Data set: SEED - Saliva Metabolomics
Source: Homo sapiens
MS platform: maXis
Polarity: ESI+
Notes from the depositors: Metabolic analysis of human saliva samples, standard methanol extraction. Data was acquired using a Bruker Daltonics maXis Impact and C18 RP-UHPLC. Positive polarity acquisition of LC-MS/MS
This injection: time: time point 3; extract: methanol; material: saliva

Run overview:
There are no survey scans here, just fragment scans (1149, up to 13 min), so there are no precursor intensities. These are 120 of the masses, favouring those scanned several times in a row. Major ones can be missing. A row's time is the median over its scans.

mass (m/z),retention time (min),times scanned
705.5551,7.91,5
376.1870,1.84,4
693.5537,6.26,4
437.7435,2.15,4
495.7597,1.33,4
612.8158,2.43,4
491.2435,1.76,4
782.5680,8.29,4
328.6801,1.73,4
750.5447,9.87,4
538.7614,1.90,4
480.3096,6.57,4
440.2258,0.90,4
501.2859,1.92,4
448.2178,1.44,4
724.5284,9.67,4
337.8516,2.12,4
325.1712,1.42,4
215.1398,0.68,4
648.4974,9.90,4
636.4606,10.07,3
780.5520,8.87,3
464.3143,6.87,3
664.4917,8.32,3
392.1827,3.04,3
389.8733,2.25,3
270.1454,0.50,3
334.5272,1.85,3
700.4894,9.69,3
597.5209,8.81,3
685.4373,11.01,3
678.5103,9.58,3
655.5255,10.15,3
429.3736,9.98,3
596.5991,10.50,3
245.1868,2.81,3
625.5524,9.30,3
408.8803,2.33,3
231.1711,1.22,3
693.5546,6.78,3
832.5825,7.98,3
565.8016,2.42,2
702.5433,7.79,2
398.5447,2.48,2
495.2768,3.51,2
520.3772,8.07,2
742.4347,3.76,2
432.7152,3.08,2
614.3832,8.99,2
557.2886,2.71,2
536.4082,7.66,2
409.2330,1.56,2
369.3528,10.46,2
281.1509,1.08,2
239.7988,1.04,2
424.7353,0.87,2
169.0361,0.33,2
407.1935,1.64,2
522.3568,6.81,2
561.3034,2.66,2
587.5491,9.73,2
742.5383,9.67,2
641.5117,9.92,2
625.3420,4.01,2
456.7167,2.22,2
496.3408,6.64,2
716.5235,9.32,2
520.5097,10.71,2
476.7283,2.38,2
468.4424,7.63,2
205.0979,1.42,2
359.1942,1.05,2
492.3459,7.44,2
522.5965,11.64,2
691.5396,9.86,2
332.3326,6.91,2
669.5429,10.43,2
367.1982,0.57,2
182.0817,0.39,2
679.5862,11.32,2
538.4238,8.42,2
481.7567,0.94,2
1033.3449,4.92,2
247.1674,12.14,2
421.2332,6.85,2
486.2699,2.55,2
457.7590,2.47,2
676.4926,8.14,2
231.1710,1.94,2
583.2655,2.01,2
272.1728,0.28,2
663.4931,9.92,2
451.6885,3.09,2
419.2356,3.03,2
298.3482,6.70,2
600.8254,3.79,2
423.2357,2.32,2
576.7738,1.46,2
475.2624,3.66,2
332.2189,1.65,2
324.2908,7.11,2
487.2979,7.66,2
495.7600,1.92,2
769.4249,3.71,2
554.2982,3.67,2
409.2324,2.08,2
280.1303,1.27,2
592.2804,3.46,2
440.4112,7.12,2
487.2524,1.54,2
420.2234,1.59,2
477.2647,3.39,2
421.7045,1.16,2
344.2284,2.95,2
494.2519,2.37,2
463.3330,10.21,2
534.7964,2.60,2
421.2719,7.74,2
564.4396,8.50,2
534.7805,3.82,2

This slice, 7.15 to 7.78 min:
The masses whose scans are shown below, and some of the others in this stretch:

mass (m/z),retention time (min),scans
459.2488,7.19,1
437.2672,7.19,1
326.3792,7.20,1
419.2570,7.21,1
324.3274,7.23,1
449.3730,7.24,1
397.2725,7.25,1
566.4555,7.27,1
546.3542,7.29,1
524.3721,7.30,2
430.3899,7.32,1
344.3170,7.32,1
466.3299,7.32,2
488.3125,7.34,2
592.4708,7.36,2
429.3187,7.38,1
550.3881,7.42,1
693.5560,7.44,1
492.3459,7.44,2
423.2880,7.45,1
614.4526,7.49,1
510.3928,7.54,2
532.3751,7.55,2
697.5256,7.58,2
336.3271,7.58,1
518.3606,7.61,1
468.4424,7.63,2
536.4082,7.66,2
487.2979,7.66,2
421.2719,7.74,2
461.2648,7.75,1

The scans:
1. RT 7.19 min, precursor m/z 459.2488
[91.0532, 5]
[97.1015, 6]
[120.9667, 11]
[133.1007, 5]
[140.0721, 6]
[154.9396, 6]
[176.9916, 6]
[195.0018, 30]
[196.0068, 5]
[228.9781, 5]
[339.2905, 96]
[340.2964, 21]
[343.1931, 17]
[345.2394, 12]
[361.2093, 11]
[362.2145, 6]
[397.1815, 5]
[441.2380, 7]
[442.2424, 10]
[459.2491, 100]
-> Composition C21H41NaO7P+; not identified further. This ion alone may not settle the call.

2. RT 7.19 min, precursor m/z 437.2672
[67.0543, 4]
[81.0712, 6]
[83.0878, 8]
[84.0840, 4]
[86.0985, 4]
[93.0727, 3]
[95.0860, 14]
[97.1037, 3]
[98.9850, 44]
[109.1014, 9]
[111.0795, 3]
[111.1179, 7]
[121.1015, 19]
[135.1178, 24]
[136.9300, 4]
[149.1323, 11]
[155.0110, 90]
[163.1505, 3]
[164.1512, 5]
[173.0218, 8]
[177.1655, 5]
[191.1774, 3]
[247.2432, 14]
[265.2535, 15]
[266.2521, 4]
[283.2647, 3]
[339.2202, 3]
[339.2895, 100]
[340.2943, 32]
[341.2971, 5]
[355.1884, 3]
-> LPA 18:1, C21H41O7P, [M+H]+ (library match).
Fragment ions: 81.0712: C6H9+ | 95.0860: C7H11+ | 98.9850: H4O4P+ | 109.1014: C8H13+ | 111.1179: C8H15+ | 121.1015: C9H13+ | 135.1178: C10H15+ | 149.1323: C11H17+ | 155.0110: C3H8O5P+ | 173.0218: C3H10O6P+ | 177.1655: C13H21+ | 247.2432: C18H31+ | 265.2535: C18H33O+ | 339.2895: C21H39O3+

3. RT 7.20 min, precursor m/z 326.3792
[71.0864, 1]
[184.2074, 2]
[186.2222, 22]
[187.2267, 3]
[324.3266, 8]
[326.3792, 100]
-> [M]+ of C22H48N; a weak lead is Didecyl-dimethylammonium, CCCCCCCCCC[N+](C)(C)CCCCCCCCCC or something close to it. Estimated probability 0.58. Class: Organonitrogen compounds.
Fragment ions: 184.2074: C12H26N+ | 186.2222: C12H28N+ | 326.3792: C22H48N+ (precursor)

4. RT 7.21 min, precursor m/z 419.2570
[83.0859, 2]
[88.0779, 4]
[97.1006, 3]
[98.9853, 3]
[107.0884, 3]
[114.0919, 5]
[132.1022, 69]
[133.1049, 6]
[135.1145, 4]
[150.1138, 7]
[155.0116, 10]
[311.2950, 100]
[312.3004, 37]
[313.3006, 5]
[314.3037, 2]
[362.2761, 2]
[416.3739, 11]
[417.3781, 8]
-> Best ion formula, uncertain: C21H40O6P+. A better scan would help confirm this.

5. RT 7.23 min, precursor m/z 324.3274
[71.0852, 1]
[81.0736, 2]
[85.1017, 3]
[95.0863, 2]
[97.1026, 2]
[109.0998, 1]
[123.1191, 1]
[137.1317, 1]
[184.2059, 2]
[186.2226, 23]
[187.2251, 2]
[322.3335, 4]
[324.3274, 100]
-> Best ion formula, uncertain: C21H42NO+. Estimated probability 0.76.
Fragment ions: 71.0852: C5H11+ | 85.1017: C6H13+ | 95.0863: C7H11+ | 184.2059: C12H26N+ | 186.2226: C12H28N+ | 324.3274: C21H42NO+ (precursor)
Chance of each structure for C21H41NO [M+H]+: 3-cyclohexyl-N-dodecylpropanamide, CCCCCCCCCCCCNC(=O)CCC1CCCCC1, p=0.08 | 2-(dodecylamino)non-2-en-4-one, CCCCCCCCCCCCNC(C)=CC(=O)CCCCC, p=0.03 | none of these, p=0.89

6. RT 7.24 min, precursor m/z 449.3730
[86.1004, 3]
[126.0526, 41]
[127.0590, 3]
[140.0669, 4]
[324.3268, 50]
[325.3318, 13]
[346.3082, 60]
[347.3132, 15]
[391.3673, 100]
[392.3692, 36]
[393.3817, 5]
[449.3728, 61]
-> [M+Na]+ of C25H50N2O3; a weak lead is carboxymethyl-dimethyl-[3-(octadecanoylamino)propyl]azanium, CCCCCCCCCCCCCCCCCC(=O)NCCC[N+](C)(C)CC(=O)[O-] or something close to it. Estimated probability 0.56.
Fragment ions: 126.0526: C4H9NNaO2+ | 324.3268: C21H42NO+ | 346.3082: C21H41NNaO+ | 391.3673: C23H48N2NaO+ | 393.3817: C23H50N2NaO+ | 449.3728: C25H50N2NaO3+ (precursor)

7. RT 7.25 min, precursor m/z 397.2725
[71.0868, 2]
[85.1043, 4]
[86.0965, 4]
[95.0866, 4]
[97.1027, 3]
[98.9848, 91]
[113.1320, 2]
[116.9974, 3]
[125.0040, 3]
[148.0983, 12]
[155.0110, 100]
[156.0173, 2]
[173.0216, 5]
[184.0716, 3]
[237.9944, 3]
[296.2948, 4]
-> A weak lead: LPA O-16:0, C19H41O6P, [M+H]+. Estimated probability 0.53.
Fragment ions: 98.9848: H4O4P+ | 155.0110: C3H8O5P+ | 173.0216: C3H10O6P+

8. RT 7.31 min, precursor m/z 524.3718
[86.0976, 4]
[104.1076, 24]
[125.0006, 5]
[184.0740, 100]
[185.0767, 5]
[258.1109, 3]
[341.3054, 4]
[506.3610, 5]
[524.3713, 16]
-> Fragments are those of a lysophosphatidylcholine. Mass fits LPC 18:0, C26H54NO7P, as [M+H]+.
Fragment ions: 104.1076: C5H14NO+ | 125.0006: C2H6O4P+ | 184.0740: C5H15NO4P+ | 341.3054: C21H41O3+ | 506.3610: C26H53NO6P+ | 524.3713: C26H55NO7P+ (precursor)

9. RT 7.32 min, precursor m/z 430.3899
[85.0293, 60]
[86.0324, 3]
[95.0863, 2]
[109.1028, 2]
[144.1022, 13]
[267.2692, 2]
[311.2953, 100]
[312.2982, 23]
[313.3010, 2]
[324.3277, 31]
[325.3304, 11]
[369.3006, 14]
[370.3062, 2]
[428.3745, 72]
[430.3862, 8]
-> Best ion formula, uncertain: C25H52NO4+. Estimated probability 0.69.
Fragment ions: 85.0293: C4H5O2+ | 144.1022: C7H14NO2+ | 311.2953: C20H39O2+ | 324.3277: C21H42NO+ | 430.3862: C25H52NO4+ (precursor)
Chance of each structure for C25H52NO4 [M]+: bis(2-hydroxyethyl)-methyl-(2-octadecanoyloxyethyl)azanium, CCCCCCCCCCCCCCCCCC(=O)OCC[N+](C)(CCO)CCO, p=0.21 | none of these, p=0.79

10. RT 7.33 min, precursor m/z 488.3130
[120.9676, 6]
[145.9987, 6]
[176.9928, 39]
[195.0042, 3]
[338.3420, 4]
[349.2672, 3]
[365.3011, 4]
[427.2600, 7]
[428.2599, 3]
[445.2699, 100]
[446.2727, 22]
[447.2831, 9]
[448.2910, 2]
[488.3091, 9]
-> Probably LPE O-18:1, C23H48NO6P, as [M+Na]+. Estimated probability 0.71.
Fragment ions: 145.9987: C2H6NNaO3P+ | 176.9928: C3H7NaO5P+ | 427.2600: C21H41NaO5P+ | 445.2699: C21H43NaO6P+ | 488.3091: C23H48NNaO6P+ (precursor)

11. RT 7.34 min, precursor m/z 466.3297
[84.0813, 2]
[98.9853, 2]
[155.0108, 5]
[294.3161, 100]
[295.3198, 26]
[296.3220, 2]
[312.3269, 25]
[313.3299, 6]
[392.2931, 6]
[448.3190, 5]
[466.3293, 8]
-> Elutes with scan 10, and the two masses fit one molecule, C23H48NO6P, as [M+Na]+ there and [M+H]+ here. The ion is then C23H49NO6P+.
Fragment ions: 155.0108: C3H8O5P+ | 294.3161: C20H40N+ | 312.3269: C20H42NO+ | 392.2931: C20H43NO4P+ | 448.3190: C23H47NO5P+ | 466.3293: C23H49NO6P+ (precursor)
Chance of each structure for C23H48NO6P [M+H]+: CCCCCCCCC=CCCCCCCCCNCCOP(=O)(O)OCC(O)CO (in silico), p=0.09 | none of these, p=0.91

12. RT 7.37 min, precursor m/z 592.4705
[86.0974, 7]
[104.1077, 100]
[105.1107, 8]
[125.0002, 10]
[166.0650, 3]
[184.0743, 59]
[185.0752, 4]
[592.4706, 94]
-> LPC O-24:1, C32H66NO6P, [M+H]+ (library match). Compound class: ether lysophosphatidylcholine.
Fragment ions: 86.0974: C5H12N+ | 104.1077: C5H14NO+ | 125.0002: C2H6O4P+ | 184.0743: C5H15NO4P+ | 592.4706: C32H67NO6P+ (precursor)

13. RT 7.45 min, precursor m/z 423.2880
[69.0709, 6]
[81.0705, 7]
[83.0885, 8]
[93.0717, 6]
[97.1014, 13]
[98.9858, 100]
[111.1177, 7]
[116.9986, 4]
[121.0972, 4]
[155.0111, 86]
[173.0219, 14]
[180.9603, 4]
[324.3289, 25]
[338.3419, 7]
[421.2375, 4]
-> Composition C21H44O6P+; not identified further. This ion alone may not settle the call. Much of the strong signal is not assigned to this ion.

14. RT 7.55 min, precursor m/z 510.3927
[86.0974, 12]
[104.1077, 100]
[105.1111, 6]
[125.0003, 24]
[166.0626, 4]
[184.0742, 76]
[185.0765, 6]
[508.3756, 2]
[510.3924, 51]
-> [M+H]+ of LPC O-18:0, C26H56NO6P; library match, given at the level the spectrum supports. Belongs to ether lysophosphatidylcholine.
Fragment ions: 86.0974: C5H12N+ | 104.1077: C5H14NO+ | 125.0003: C2H6O4P+ | 184.0742: C5H15NO4P+ | 510.3924: C26H57NO6P+ (precursor)

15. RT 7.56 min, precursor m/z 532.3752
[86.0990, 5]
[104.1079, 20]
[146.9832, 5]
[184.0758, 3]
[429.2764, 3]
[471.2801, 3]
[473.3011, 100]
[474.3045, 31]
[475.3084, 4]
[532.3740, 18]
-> Appears at about the same time as scan 14, and together they fit one molecule, C26H56NO6P, as [M+H]+ there and [M+Na]+ here. LPC O-18:0, C26H56NO6P, [M+Na]+ (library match). Branching and the place of the chain on the backbone are not determined.
Fragment ions: 104.1079: C5H14NO+ | 146.9832: C2H5NaO4P+ | 429.2764: C21H43NaO5P+ | 473.3011: C23H47NaO6P+ | 532.3740: C26H56NNaO6P+ (precursor)

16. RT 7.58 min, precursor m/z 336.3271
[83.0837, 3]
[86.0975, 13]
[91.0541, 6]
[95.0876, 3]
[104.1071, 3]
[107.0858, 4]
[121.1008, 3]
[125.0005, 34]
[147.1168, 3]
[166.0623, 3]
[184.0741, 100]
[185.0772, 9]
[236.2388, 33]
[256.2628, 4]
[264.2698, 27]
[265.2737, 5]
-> Fragments with one fitting formula: 91.0541 C7H7+, 86.0975 C5H12N+.

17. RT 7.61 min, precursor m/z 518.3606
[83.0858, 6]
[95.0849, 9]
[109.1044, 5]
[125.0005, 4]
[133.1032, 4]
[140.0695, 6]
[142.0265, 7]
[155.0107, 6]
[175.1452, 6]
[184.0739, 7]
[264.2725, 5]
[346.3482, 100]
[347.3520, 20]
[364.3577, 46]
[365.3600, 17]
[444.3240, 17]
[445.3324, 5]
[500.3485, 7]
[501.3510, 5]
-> Ion C27H53NO6P+, likely [M+H]+ of C27H52NO6P; structure open. Estimated probability 0.91. Class: Glycerophospholipids.
Fragment ions: 83.0858: C6H11+ | 125.0005: C2H6O4P+ | 142.0265: C2H9NO4P+ | 155.0107: C3H8O5P+ | 184.0739: C5H15NO4P+ | 346.3482: C24H44N+ | 364.3577: C24H46NO+ | 444.3240: C24H47NO4P+

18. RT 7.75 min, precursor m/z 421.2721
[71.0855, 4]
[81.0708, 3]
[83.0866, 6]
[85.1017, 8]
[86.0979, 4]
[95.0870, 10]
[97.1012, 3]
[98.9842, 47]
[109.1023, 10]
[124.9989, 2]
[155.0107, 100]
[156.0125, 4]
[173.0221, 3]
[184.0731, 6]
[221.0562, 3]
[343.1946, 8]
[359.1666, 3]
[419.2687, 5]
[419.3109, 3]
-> Ion C21H42O6P+, likely [M+H]+ of C21H41O6P; structure open. Estimated probability 0.73.
Fragment ions: 71.0855: C5H11+ | 83.0866: C6H11+ | 85.1017: C6H13+ | 98.9842: H4O4P+ | 109.1023: C8H13+ | 155.0107: C3H8O5P+

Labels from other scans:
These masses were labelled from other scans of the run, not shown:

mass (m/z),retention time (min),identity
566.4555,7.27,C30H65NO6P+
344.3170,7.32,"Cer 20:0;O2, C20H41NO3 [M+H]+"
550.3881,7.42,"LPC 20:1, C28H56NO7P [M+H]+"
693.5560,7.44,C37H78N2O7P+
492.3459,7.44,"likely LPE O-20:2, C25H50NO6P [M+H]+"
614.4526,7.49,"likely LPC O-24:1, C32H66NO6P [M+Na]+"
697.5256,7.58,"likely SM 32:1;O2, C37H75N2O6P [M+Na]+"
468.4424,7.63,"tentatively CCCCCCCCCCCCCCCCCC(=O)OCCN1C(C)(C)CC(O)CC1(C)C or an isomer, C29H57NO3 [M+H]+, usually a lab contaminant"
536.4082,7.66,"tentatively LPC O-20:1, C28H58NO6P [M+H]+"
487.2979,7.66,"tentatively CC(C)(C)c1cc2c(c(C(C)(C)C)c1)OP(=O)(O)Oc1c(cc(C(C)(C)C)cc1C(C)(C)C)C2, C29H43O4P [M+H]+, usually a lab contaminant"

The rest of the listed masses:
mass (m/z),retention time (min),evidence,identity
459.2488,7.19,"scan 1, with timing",probably [M+Na]+ of the molecule that gives 437.2672 (putatively LPA 18:1)
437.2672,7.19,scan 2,"putatively LPA 18:1, C21H41O7P [M+H]+"
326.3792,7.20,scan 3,"tentatively Didecyl-dimethylammonium or an isomer, C22H48N [M]+, usually a lab contaminant"
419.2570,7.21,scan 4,tentatively C21H40O6P+
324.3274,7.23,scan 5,tentatively C21H42NO+
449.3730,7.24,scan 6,"tentatively carboxymethyl-dimethyl-[3-(octadecanoylamino)propyl]azanium or an isomer, C25H50N2O3 [M+Na]+, usually a lab contaminant"
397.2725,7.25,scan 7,"tentatively LPA O-16:0, C19H41O6P [M+H]+"
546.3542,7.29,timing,probably [M+Na]+ of the molecule that gives 524.3721 (LPC 18:0)
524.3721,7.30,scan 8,"LPC 18:0, C26H54NO7P [M+H]+"
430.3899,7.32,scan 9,tentatively C25H52NO4+
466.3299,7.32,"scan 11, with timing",probably [M+H]+ of the molecule that gives 488.3125 (likely LPE O-18:1)
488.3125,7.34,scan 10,"likely LPE O-18:1, C23H48NO6P [M+Na]+"
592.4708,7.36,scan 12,"putatively LPC O-24:1, C32H66NO6P [M+H]+"
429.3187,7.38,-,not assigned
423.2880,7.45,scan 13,probably C21H44O6P+ (the spectrum may be mixed)
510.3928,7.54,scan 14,"putatively LPC O-18:0, C26H56NO6P [M+H]+"
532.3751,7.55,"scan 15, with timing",probably [M+Na]+ of the molecule that gives 510.3928 (putatively LPC O-18:0)
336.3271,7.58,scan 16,not assigned
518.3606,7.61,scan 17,probably C27H52NO6P [M+H]+
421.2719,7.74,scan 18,probably C21H41O6P [M+H]+
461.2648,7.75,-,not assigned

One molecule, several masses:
- At 7.19 min, 2 masses probably come from one molecule, putatively LPA 18:1 (C21H41O7P): 437.2672 [M+H]+ and 459.2488 [M+Na]+.
- At 7.30 min, 2 masses probably come from one molecule, LPC 18:0 (C26H54NO7P): 524.3721 [M+H]+ and 546.3542 [M+Na]+.
- At 7.34 min, 2 masses probably come from one molecule, likely LPE O-18:1 (C23H48NO6P): 488.3125 [M+Na]+ and 466.3299 [M+H]+.
- At 7.54 min, 2 masses probably come from one molecule, putatively LPC O-18:0 (C26H56NO6P): 510.3928 [M+H]+ and 532.3751 [M+Na]+.